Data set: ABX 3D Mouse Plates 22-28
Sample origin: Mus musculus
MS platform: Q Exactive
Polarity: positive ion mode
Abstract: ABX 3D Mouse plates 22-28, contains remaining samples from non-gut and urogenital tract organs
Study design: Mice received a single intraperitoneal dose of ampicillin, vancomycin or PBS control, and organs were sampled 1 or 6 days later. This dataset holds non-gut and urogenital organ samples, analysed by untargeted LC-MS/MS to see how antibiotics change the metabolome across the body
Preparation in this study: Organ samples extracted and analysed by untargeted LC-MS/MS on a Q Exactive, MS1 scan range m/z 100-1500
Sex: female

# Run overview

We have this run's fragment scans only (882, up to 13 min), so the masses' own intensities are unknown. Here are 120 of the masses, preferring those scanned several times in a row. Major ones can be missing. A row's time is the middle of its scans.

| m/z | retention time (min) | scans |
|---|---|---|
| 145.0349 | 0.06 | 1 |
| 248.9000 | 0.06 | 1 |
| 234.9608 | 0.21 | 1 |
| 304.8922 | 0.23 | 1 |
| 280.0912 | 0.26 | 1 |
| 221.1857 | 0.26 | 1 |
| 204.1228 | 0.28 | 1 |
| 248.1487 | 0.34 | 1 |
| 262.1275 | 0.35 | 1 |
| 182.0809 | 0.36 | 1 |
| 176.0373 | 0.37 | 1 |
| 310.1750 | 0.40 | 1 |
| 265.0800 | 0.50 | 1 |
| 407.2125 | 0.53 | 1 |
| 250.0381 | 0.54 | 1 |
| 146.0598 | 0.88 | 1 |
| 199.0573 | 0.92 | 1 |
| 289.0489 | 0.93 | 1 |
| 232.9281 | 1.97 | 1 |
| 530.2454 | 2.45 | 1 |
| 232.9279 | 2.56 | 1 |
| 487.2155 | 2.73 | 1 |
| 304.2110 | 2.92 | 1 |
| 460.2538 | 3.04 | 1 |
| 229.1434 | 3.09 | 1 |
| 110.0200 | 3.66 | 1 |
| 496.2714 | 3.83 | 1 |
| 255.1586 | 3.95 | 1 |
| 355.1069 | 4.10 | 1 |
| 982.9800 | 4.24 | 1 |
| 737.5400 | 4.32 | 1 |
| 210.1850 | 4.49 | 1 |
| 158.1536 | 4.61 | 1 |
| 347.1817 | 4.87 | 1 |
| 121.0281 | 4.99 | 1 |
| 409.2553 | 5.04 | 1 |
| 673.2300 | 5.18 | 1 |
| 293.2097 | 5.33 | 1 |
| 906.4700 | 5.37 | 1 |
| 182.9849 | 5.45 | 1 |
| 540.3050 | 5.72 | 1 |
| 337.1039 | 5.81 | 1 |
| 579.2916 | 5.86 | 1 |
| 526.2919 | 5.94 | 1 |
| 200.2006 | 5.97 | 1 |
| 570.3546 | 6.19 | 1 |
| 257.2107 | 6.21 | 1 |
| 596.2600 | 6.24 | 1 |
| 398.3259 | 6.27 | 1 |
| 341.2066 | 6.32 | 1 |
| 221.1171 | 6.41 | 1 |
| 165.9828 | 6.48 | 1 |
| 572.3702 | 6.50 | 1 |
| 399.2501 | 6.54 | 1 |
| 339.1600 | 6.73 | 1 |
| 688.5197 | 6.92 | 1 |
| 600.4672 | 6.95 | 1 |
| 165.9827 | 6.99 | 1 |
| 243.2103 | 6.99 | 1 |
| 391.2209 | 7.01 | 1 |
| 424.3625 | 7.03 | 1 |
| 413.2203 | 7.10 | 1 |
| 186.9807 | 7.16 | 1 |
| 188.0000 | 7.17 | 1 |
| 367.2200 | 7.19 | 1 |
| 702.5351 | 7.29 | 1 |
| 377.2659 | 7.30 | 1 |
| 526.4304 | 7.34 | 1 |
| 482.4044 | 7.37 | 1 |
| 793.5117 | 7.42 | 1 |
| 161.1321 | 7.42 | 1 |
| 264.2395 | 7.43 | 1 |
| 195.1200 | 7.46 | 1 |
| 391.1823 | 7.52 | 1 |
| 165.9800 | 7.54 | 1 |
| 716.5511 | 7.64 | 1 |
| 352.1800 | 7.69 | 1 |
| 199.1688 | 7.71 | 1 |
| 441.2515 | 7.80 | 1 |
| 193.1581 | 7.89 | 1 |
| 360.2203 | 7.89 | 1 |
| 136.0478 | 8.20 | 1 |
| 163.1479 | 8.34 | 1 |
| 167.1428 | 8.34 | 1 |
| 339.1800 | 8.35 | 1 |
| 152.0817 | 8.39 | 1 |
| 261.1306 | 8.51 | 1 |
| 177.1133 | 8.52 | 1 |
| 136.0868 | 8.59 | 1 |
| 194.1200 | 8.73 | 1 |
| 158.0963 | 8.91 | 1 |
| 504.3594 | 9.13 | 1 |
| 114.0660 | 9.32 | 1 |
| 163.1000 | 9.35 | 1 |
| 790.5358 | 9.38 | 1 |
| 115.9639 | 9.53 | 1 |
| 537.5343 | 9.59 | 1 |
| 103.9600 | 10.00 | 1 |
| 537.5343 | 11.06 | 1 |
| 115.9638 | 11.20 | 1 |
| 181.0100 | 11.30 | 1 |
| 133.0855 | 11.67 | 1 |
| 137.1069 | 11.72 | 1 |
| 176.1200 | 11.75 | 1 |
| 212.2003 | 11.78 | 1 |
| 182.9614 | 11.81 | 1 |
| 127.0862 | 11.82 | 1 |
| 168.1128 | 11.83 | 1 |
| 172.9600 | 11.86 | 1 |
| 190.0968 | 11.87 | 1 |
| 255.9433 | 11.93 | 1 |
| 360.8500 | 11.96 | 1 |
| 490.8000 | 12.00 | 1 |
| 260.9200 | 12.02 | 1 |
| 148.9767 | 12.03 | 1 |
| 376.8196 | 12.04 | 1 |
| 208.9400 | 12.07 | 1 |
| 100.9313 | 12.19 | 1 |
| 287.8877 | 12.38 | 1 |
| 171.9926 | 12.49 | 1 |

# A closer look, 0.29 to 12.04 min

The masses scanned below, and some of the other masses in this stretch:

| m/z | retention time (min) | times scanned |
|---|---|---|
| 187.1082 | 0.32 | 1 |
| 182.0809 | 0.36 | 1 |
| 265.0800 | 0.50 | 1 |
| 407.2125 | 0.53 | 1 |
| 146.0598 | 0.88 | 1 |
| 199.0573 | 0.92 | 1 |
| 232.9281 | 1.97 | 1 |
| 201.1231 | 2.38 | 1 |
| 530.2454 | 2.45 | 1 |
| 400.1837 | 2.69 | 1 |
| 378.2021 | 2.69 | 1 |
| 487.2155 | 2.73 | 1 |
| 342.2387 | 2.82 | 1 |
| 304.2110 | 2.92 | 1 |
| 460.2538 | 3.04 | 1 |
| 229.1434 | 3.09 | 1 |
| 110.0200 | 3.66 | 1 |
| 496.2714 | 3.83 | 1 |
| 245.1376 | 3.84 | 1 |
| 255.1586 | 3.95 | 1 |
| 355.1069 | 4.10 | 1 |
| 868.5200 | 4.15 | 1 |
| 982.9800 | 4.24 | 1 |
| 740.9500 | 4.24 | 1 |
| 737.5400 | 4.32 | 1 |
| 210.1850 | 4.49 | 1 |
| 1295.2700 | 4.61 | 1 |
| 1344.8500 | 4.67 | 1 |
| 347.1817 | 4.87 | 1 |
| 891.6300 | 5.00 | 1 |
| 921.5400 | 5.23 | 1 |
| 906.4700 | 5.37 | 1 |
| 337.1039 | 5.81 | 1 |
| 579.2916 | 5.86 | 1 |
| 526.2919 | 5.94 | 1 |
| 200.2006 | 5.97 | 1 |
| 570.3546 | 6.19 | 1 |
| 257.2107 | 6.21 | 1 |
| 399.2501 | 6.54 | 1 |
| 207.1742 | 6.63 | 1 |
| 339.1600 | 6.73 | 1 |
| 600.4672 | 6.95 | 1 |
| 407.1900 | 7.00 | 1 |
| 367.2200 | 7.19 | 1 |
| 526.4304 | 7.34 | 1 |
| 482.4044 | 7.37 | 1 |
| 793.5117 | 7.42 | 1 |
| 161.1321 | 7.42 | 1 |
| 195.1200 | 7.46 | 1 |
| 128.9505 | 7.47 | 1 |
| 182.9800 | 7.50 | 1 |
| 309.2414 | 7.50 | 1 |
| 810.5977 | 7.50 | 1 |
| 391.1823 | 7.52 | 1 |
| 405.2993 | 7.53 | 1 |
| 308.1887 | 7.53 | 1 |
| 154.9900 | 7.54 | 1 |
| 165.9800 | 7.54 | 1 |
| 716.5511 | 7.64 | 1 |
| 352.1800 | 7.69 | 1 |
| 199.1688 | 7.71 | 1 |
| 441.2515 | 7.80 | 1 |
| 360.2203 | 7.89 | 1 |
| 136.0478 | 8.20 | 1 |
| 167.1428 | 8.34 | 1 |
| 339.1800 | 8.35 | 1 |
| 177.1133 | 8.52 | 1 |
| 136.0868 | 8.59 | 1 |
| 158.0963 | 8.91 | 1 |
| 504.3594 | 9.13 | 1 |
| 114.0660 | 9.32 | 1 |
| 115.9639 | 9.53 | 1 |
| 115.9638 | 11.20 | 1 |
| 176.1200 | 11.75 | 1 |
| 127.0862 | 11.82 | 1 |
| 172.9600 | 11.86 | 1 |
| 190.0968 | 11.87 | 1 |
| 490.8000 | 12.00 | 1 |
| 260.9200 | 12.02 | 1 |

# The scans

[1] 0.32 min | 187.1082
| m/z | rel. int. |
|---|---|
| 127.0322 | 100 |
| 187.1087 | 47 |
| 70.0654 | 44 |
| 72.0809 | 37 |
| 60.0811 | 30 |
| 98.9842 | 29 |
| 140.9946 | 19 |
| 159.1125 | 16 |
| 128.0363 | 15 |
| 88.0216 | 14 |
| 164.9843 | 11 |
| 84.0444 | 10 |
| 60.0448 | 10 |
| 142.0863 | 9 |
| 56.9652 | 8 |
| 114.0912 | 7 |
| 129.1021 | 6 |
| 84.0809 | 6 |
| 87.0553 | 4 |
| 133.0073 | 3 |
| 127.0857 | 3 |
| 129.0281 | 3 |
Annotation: Composition C8H15N2O3+; not identified further. This scan alone may not settle the call.

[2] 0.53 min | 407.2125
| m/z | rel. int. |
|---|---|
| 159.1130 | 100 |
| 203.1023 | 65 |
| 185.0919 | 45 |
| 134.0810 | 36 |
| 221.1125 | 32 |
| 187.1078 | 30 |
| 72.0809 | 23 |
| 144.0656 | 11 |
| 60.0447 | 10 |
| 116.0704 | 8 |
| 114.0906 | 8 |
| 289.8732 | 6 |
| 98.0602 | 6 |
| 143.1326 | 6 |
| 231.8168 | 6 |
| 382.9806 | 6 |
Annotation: Tentative composition C16H31N4O8+.
Peak formulas, by exact mass:
  221.1125 C8H17N2O5+
  203.1023 C8H15N2O4+
  187.1078 C8H15N2O3+
  185.0919 C8H13N2O3+
  159.1130 C7H15N2O2+
  144.0656 C6H10NO3+
  134.0810 C5H12NO3+
  116.0704 C5H10NO2+
  114.0906 C6H12NO+
  98.0602 C5H8NO+
  72.0809 C4H10N+
  60.0447 C2H6NO+
Chance of each structure for C16H30N4O8 [M+H]+:
  CC(C)C(NC(=O)C(N)CO)C(=O)NC(C(=O)NC(C(=O)O)C(C)O)C(C)O (in silico) (7%)
  CCC(N)C(=O)NC(C(=O)NC(C(=O)NC(C(=O)O)C(C)O)C(C)O)C(C)O (in silico) (4%)
  CC(O)C(NC(=O)C(NC(=O)C(N)CCCCNCC(=O)O)C(C)O)C(=O)O (in silico) (3%)
  not listed (86%)

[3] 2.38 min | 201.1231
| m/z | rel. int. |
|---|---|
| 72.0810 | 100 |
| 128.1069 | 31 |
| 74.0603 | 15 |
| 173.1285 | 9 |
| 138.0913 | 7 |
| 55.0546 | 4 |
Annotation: Composition C9H17N2O3+; not identified further.
Peak formulas, by exact mass:
  173.1285 C8H17N2O2+
  138.0913 C8H12NO+
  128.1069 C7H14NO+
  74.0603 C3H8NO+
  72.0810 C4H10N+
  55.0546 C4H7+

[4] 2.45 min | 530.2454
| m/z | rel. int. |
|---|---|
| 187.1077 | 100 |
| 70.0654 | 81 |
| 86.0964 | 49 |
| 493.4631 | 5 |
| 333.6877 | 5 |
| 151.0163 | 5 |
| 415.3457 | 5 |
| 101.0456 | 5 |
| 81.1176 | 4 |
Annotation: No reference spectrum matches. No formula scored well. Fragments with one fitting formula: 86.0964 C5H12N+, 70.0654 C4H8N+. Possible markers: 86.0964 (leucine or isoleucine immonium), 70.0654 (proline immonium).

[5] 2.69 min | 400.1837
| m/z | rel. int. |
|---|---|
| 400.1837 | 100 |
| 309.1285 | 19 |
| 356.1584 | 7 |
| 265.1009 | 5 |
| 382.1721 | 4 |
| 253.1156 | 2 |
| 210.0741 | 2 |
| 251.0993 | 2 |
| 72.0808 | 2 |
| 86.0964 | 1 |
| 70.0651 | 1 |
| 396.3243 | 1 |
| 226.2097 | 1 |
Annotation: Likely formula C19H27N3O5 ([M+Na]+, ion C19H27N3NaO5+). Another ion of the same compound would help confirm this.
Peak formulas, by exact mass:
  400.1837 C19H27N3NaO5+ (precursor)
  382.1721 C19H25N3NaO4+
  356.1584 C17H23N3NaO4+
  309.1285 C12H20N3NaO5+•
  253.1156 C10H18N2NaO4+
  251.0993 C10H16N2NaO4+
  210.0741 C8H13NNaO4+
  86.0964 C5H12N+
  72.0808 C4H10N+
  70.0651 C4H8N+

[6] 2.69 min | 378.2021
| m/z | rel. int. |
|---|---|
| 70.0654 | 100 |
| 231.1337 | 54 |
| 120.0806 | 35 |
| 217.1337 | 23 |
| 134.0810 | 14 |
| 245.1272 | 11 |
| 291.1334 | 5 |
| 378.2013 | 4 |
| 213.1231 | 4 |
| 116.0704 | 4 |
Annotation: Comes out with scan 5, and the two masses fit one molecule, C19H27N3O5, as [M+Na]+ there and [M+H]+ here. That would make the ion C19H28N3O5+.
Peak formulas, by exact mass:
  378.2013 C19H28N3O5+ (precursor)
  291.1334 C15H19N2O4+
  231.1337 C10H19N2O4+
  217.1337 C13H17N2O+
  213.1231 C10H17N2O3+
  134.0810 C5H12NO3+
  120.0806 C8H10N+
  70.0654 C4H8N+

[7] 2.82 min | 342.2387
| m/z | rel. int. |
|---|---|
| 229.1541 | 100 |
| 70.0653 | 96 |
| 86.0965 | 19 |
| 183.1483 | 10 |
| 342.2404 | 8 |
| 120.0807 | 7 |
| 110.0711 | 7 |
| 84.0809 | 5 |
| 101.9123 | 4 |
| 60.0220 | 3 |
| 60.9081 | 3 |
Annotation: Likely formula C17H31N3O4 ([M+H]+, ion C17H32N3O4+).
Peak formulas, by exact mass:
  342.2404 C17H32N3O4+ (precursor)
  229.1541 C11H21N2O3+
  183.1483 C10H19N2O+
  120.0807 C8H10N+
  110.0711 C5H8N3+
  86.0965 C5H12N+
  84.0809 C5H10N+
  70.0653 C4H8N+
Chance of each structure for C17H31N3O4 [M+H]+:
  diprotin A, CCC(C)C(N)C(=O)N1CCCC1C(=O)NC(C(=O)O)C(C)CC (13%)
  Ile-Leu-Pro, CCC(C)C(N)C(=O)NC(CC(C)C)C(=O)N1CCCC1C(=O)O (5%)
  Ile-Ile-Pro, CCC(C)C(N)C(=O)NC(C(=O)N1CCCC1C(=O)O)C(C)CC (4%)
  not listed (78%)

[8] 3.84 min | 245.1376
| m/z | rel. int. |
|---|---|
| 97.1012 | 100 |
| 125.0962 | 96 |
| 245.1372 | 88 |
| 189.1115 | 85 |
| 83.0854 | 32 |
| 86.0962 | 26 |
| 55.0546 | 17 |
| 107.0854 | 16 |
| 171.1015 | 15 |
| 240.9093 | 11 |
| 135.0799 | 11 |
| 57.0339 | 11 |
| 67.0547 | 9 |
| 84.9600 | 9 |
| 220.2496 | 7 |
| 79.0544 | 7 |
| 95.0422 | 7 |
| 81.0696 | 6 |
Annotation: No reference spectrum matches. No formula scored well. Mass differences fit C6H10O5 to 83.0854. Fragments with one fitting formula: 171.1015 C9H15O3+, 125.0962 C8H13O+, 107.0854 C8H11+, 97.1012 C7H13+, 86.0962 C5H12N+, 83.0854 C6H11+, 81.0696 C6H9+, 79.0544 C6H7+, 67.0547 C5H7+, 57.0339 C3H5O+, 55.0546 C4H7+. Possible markers: 86.0962 (leucine or isoleucine immonium).

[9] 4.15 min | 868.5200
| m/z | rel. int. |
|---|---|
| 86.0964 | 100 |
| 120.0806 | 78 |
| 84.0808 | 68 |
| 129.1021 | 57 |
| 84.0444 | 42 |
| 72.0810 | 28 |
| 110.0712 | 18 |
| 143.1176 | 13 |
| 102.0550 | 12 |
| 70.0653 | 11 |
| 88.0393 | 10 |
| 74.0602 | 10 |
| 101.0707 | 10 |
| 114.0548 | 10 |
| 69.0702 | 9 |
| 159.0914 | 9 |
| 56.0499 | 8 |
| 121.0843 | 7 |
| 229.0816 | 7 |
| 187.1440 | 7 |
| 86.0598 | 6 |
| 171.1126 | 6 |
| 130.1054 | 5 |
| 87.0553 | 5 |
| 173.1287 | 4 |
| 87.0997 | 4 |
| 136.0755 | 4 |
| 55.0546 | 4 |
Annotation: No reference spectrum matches. No formula scored well. Fragments with one fitting formula: 171.1126 C8H15N2O2+, 159.0914 C10H11N2+, 143.1176 C7H15N2O+, 129.1021 C6H13N2O+, 120.0806 C8H10N+, 114.0548 C5H8NO2+, 110.0712 C5H8N3+, 102.0550 C4H8NO2+, 101.0707 C4H9N2O+, 88.0393 C3H6NO2+, 86.0964 C5H12N+, 86.0598 C4H8NO+, 84.0808 C5H10N+, 84.0444 C4H6NO+, 74.0602 C3H8NO+, 72.0810 C4H10N+, 70.0653 C4H8N+, 69.0702 C5H9+, 56.0499 C3H6N+. Possible markers: 120.0806 (phenylalanine immonium), 110.0712 (histidine immonium), 86.0964 (leucine or isoleucine immonium).

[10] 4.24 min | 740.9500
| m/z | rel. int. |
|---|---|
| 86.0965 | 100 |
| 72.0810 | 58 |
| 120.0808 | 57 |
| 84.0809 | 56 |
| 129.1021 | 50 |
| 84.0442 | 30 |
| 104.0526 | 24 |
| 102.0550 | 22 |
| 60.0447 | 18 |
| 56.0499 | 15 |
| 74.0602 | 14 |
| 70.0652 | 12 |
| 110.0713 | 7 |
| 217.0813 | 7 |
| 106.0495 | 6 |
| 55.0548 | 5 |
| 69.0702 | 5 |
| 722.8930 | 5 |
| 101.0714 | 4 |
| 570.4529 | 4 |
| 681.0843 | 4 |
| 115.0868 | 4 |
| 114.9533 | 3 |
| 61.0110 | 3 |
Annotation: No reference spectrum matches. No formula scored well. Fragments with one fitting formula: 129.1021 C6H13N2O+, 120.0808 C8H10N+, 110.0713 C5H8N3+, 106.0495 C3H8NO3+, 102.0550 C4H8NO2+, 86.0965 C5H12N+, 84.0809 C5H10N+, 84.0442 C4H6NO+, 74.0602 C3H8NO+, 72.0810 C4H10N+, 70.0652 C4H8N+, 69.0702 C5H9+, 60.0447 C2H6NO+, 56.0499 C3H6N+. Possible markers: 120.0808 (phenylalanine immonium), 86.0965 (leucine or isoleucine immonium), 84.0809 (lysine or pipecolate immonium).

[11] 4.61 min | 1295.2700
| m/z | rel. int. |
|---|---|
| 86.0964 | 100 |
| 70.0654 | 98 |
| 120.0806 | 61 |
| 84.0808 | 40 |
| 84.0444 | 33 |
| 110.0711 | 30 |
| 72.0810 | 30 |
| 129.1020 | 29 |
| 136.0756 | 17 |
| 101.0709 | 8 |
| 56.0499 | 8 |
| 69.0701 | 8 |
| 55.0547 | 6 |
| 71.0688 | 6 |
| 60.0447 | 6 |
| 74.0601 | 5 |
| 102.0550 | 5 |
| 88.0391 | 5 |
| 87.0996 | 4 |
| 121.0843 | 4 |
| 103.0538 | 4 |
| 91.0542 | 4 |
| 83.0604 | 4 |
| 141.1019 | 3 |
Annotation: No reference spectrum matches. No formula scored well. Fragments with one fitting formula: 136.0756 C8H10NO+, 129.1020 C6H13N2O+, 120.0806 C8H10N+, 110.0711 C5H8N3+, 101.0709 C4H9N2O+, 86.0964 C5H12N+, 84.0808 C5H10N+, 84.0444 C4H6NO+, 74.0601 C3H8NO+, 72.0810 C4H10N+, 70.0654 C4H8N+, 69.0701 C5H9+, 60.0447 C2H6NO+, 56.0499 C3H6N+, 55.0547 C4H7+. Possible markers: 136.0756 (tyrosine immonium), 120.0806 (phenylalanine immonium), 110.0711 (histidine immonium).

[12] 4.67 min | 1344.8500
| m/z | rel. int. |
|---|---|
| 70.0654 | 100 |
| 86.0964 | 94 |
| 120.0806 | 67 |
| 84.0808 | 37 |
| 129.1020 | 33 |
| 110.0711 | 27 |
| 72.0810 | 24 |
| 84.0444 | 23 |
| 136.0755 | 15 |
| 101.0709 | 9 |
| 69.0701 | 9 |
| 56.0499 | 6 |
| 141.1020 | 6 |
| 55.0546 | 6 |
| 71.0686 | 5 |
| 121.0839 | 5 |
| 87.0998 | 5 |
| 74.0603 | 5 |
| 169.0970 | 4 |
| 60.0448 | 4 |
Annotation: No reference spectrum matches. No formula scored well. Fragments with one fitting formula: 141.1020 C7H13N2O+, 136.0755 C8H10NO+, 129.1020 C6H13N2O+, 120.0806 C8H10N+, 110.0711 C5H8N3+, 101.0709 C4H9N2O+, 86.0964 C5H12N+, 84.0808 C5H10N+, 84.0444 C4H6NO+, 72.0810 C4H10N+, 70.0654 C4H8N+, 69.0701 C5H9+, 56.0499 C3H6N+, 55.0546 C4H7+. Possible markers: 136.0755 (tyrosine immonium), 120.0806 (phenylalanine immonium), 110.0711 (histidine immonium).

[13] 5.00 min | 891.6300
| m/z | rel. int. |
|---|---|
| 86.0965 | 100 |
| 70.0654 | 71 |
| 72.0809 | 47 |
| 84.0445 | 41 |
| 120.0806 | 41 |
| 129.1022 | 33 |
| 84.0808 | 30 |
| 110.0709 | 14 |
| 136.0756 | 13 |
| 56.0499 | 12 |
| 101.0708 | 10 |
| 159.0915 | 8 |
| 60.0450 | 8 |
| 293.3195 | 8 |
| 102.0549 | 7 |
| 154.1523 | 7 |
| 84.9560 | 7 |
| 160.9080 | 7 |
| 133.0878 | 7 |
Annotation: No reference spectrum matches. No formula scored well. Fragments with one fitting formula: 159.0915 C10H11N2+, 136.0756 C8H10NO+, 129.1022 C6H13N2O+, 120.0806 C8H10N+, 110.0709 C5H8N3+, 102.0549 C4H8NO2+, 101.0708 C4H9N2O+, 86.0965 C5H12N+, 84.0808 C5H10N+, 84.0445 C4H6NO+, 72.0809 C4H10N+, 70.0654 C4H8N+, 56.0499 C3H6N+. Possible markers: 120.0806 (phenylalanine immonium), 86.0965 (leucine or isoleucine immonium), 84.0808 (lysine or pipecolate immonium).

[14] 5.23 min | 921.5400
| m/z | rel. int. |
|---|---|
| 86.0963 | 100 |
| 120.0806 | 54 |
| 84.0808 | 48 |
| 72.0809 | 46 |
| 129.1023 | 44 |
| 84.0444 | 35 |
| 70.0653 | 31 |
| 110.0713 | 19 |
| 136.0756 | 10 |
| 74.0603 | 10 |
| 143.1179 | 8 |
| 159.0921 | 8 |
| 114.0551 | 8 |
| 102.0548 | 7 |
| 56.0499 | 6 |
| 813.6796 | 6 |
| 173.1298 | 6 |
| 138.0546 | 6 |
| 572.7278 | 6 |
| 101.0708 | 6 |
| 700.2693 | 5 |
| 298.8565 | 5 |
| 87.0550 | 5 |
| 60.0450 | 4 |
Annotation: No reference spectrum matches. No formula scored well. Fragments with one fitting formula: 159.0921 C10H11N2+, 143.1179 C7H15N2O+, 138.0546 C7H8NO2+, 136.0756 C8H10NO+, 129.1023 C6H13N2O+, 120.0806 C8H10N+, 114.0551 C5H8NO2+, 110.0713 C5H8N3+, 102.0548 C4H8NO2+, 101.0708 C4H9N2O+, 87.0550 C3H7N2O+, 86.0963 C5H12N+, 84.0808 C5H10N+, 84.0444 C4H6NO+, 74.0603 C3H8NO+, 72.0809 C4H10N+, 70.0653 C4H8N+, 56.0499 C3H6N+. Possible markers: 120.0806 (phenylalanine immonium), 110.0713 (histidine immonium), 86.0963 (leucine or isoleucine immonium).

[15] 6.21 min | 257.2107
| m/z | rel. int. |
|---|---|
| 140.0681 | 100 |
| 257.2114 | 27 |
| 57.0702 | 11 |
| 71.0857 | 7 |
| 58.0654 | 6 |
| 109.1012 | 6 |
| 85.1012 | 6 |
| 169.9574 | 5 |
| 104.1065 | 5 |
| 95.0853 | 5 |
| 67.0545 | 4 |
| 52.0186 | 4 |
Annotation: Tentative composition C15H29O3+. May be an in-source fragment. Some main peaks are unassigned, so the spectrum may be mixed.

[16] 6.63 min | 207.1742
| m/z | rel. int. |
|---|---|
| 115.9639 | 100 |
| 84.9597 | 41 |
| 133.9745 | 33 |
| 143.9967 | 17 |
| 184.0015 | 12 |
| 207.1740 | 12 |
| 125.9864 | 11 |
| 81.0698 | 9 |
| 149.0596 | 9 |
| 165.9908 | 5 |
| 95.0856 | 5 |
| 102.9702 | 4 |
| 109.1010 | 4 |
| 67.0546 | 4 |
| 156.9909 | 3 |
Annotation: Tentative composition C14H23O+. Another ion of the same compound would help confirm this. Some main peaks are unassigned, so the spectrum may be mixed.

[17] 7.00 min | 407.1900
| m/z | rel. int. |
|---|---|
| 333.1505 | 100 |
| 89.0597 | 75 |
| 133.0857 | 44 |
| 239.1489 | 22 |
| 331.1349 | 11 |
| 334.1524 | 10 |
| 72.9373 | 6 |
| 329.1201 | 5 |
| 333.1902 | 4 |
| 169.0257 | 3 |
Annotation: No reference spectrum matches. No formula scored well. Fragments with one fitting formula: 133.0857 C6H13O3+, 89.0597 C4H9O2+. Possible markers: 133.0857 (polyethylene glycol unit), 89.0597 (polyethylene glycol unit).

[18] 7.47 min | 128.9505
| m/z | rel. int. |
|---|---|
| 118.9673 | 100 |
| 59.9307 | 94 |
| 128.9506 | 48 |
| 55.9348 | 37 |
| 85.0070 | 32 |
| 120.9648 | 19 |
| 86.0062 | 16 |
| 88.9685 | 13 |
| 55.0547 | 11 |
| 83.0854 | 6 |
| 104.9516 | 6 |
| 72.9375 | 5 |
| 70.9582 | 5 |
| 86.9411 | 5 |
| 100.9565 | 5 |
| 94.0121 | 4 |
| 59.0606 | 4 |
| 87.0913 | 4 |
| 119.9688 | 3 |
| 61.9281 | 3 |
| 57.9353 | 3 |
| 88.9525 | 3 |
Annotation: Likely inorganic or metal-containing ion.

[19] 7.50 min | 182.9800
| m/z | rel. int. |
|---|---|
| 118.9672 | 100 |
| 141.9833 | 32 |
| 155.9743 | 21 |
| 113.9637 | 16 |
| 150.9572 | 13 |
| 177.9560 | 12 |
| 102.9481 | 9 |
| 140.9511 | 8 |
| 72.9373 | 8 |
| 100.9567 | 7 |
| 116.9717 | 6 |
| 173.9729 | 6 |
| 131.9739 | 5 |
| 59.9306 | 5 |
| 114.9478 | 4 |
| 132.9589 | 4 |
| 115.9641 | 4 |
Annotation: Likely inorganic or metal-containing ion.

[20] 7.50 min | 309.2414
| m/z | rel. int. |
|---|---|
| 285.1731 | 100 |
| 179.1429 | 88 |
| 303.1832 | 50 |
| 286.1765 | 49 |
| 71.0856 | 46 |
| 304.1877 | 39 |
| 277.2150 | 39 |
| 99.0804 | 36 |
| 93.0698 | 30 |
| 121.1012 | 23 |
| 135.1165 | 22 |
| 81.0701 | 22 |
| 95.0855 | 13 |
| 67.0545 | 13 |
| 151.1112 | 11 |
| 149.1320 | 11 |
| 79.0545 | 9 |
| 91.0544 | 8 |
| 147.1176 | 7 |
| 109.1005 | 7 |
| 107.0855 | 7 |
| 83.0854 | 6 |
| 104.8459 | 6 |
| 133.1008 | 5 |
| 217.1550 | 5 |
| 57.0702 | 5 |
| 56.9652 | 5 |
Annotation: Composition C19H33O3+; not identified further. This scan alone may not settle the call.
Peak formulas, by exact mass:
  277.2150 C18H29O2+
  179.1429 C12H19O+
  151.1112 C10H15O+
  149.1320 C11H17+
  147.1176 C11H15+
  135.1165 C10H15+
  133.1008 C10H13+
  121.1012 C9H13+
  109.1005 C8H13+
  107.0855 C8H11+
  99.0804 C6H11O+
  95.0855 C7H11+
  93.0698 C7H9+
  91.0544 C7H7+
  83.0854 C6H11+
  81.0701 C6H9+
  79.0545 C6H7+
  71.0856 C5H11+
  67.0545 C5H7+
  57.0702 C4H9+

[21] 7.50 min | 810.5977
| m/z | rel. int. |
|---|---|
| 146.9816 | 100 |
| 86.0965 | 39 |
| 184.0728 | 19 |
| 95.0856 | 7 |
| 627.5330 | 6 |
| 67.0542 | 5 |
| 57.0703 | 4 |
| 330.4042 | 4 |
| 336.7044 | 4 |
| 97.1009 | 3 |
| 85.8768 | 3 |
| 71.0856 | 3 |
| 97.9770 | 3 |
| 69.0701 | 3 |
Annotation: Tentative composition C46H85NO8P+. This scan alone may not settle the call. Some main peaks are unassigned, so the spectrum may be mixed.

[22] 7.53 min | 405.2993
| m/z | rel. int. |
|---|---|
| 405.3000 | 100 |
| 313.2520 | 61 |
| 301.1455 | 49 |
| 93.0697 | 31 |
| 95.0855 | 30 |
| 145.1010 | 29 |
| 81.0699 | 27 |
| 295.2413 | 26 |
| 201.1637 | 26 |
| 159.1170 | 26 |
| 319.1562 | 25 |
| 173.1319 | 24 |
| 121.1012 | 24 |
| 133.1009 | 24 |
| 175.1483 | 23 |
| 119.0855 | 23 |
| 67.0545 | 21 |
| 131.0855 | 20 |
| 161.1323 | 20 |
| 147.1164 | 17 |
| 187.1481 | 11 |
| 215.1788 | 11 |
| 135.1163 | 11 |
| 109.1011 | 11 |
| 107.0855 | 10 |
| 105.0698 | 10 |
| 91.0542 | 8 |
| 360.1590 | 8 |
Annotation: Likely formula C25H40O4 ([M+H]+, ion C25H41O4+). Likely class: Glycerolipids.
Peak formulas, by exact mass:
  405.3000 C25H41O4+ (precursor)
  313.2520 C22H33O+
  295.2413 C22H31+
  215.1788 C16H23+
  201.1637 C15H21+
  187.1481 C14H19+
  175.1483 C13H19+
  173.1319 C13H17+
  161.1323 C12H17+
  159.1170 C12H15+
  147.1164 C11H15+
  145.1010 C11H13+
  135.1163 C10H15+
  133.1009 C10H13+
  131.0855 C10H11+
  121.1012 C9H13+
  119.0855 C9H11+
  109.1011 C8H13+
  107.0855 C8H11+
  105.0698 C8H9+
  95.0855 C7H11+
  93.0697 C7H9+
  91.0542 C7H7+
  81.0699 C6H9+
  67.0545 C5H7+

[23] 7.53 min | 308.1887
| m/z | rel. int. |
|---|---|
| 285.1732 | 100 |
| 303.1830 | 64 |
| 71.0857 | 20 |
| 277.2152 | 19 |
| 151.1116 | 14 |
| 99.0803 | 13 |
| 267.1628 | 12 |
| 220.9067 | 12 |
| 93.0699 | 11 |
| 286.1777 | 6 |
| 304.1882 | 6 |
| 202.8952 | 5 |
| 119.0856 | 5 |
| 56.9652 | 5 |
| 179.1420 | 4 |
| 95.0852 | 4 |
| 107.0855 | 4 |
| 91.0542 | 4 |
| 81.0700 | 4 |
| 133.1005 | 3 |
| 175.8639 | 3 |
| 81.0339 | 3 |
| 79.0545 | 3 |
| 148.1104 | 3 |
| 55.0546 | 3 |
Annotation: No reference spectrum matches. No formula scored well. Fragments with one fitting formula: 99.0803 C6H11O+, 93.0699 C7H9+, 71.0857 C5H11+.

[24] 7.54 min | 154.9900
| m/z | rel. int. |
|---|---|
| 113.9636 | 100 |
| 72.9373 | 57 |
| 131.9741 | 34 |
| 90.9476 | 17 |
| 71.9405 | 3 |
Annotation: Likely inorganic or metal-containing ion.

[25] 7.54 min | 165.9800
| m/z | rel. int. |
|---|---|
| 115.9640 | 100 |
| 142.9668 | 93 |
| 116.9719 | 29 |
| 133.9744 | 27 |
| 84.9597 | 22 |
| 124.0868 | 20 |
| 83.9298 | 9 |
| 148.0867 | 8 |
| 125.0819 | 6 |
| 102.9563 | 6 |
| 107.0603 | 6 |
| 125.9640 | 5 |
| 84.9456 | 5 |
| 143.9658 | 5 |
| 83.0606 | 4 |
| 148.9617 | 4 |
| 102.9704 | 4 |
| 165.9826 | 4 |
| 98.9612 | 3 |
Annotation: Likely inorganic or metal-containing ion.

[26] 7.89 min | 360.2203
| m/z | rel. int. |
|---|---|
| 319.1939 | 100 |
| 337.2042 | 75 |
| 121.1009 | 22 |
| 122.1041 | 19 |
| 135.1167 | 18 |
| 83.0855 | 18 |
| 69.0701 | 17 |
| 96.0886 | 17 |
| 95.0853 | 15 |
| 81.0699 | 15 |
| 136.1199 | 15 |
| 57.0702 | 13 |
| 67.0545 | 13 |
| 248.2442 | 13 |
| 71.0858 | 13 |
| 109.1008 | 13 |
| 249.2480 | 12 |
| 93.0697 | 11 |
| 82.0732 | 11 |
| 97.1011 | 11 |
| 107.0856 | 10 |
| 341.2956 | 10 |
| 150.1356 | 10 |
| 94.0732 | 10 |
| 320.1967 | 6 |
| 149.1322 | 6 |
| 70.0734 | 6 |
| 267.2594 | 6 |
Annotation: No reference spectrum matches. No formula scored well. Fragments with one fitting formula: 149.1322 C11H17+, 135.1167 C10H15+, 121.1009 C9H13+, 109.1008 C8H13+, 107.0856 C8H11+, 97.1011 C7H13+, 95.0853 C7H11+, 93.0697 C7H9+, 83.0855 C6H11+, 81.0699 C6H9+, 71.0858 C5H11+, 69.0701 C5H9+, 67.0545 C5H7+, 57.0702 C4H9+.

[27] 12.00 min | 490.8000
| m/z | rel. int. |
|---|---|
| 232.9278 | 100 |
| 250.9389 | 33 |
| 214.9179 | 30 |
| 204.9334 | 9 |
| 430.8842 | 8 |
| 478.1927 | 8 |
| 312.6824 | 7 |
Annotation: Likely inorganic or metal-containing ion.

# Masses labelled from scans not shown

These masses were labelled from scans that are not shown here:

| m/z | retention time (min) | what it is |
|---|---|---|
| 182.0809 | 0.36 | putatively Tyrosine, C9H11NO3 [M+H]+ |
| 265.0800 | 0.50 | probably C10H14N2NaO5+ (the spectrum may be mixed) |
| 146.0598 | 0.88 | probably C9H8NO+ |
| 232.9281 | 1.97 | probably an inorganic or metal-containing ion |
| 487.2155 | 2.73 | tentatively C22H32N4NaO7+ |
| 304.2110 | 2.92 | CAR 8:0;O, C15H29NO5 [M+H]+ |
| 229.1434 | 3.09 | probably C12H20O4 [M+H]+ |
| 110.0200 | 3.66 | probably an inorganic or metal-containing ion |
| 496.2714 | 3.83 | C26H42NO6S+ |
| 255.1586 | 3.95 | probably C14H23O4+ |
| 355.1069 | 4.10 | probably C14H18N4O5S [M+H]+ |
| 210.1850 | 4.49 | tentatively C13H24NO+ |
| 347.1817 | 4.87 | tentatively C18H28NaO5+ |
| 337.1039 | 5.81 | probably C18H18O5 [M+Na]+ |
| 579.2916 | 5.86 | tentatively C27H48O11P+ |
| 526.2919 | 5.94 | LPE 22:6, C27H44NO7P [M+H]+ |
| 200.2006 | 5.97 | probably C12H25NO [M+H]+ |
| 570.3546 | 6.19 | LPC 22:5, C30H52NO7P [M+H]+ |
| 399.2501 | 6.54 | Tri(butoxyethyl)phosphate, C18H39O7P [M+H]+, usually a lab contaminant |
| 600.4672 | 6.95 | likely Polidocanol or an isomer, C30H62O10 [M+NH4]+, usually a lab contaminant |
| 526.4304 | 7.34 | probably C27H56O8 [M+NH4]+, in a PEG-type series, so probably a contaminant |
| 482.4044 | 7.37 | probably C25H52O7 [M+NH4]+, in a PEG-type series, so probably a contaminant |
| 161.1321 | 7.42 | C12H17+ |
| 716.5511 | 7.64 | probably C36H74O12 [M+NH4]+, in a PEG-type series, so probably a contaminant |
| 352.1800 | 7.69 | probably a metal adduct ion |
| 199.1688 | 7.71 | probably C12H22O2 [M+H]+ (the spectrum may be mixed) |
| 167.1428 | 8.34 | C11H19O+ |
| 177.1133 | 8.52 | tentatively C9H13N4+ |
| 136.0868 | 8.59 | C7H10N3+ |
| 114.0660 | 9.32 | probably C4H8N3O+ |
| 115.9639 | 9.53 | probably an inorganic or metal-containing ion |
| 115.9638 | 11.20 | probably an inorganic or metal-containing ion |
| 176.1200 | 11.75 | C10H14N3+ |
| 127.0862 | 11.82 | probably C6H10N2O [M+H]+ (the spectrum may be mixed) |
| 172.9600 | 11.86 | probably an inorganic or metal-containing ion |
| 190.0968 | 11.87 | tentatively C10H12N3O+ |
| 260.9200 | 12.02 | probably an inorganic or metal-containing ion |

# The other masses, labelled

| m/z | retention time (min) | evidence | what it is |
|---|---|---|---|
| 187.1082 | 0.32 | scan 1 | probably C8H15N2O3+ |
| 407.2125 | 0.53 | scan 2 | tentatively C16H31N4O8+ |
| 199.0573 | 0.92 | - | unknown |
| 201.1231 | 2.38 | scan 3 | C9H17N2O3+ |
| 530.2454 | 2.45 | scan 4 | unknown |
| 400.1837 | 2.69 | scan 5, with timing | probably [M+Na]+ of the molecule that gives 378.2021 (C19H27N3O5) |
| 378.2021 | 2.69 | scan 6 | probably C19H27N3O5 [M+H]+ |
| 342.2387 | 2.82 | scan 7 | probably C17H31N3O4 [M+H]+ |
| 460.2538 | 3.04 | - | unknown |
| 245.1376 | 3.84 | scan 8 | unknown |
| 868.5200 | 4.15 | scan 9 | unknown |
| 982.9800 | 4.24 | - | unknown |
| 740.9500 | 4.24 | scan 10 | unknown |
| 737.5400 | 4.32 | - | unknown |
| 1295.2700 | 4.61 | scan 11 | unknown |
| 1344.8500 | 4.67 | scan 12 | unknown |
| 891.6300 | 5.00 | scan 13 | unknown |
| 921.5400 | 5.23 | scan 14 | unknown |
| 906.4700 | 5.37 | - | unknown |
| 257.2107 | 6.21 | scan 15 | tentatively C15H29O3+ (the spectrum may be mixed) |
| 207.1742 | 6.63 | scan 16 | tentatively C14H23O+ (the spectrum may be mixed) |
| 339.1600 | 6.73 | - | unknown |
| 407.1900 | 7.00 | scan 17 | unknown |
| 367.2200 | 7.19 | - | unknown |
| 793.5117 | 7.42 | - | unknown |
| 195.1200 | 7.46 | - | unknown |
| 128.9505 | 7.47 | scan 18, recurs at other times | probably an inorganic or metal-containing ion (perhaps background, or a peak's tail) |
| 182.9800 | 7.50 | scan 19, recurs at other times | probably an inorganic or metal-containing ion (perhaps background, or a peak's tail) |
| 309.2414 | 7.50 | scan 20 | probably C19H33O3+ |
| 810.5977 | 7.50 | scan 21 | tentatively C46H85NO8P+ (the spectrum may be mixed) |
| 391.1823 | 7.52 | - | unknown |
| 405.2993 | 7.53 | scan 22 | probably C25H40O4 [M+H]+ |
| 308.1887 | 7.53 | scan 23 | unknown |
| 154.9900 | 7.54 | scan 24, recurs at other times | probably an inorganic or metal-containing ion (perhaps background, or a peak's tail) |
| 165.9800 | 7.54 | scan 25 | probably an inorganic or metal-containing ion |
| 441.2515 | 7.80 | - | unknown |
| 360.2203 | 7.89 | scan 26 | unknown |
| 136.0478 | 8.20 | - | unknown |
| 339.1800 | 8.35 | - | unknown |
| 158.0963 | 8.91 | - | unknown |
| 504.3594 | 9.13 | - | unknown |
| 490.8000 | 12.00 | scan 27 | probably an inorganic or metal-containing ion |

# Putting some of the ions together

- At 2.69 min, 2 masses probably come from one molecule, C19H27N3O5: 378.2021 [M+H]+ and 400.1837 [M+Na]+.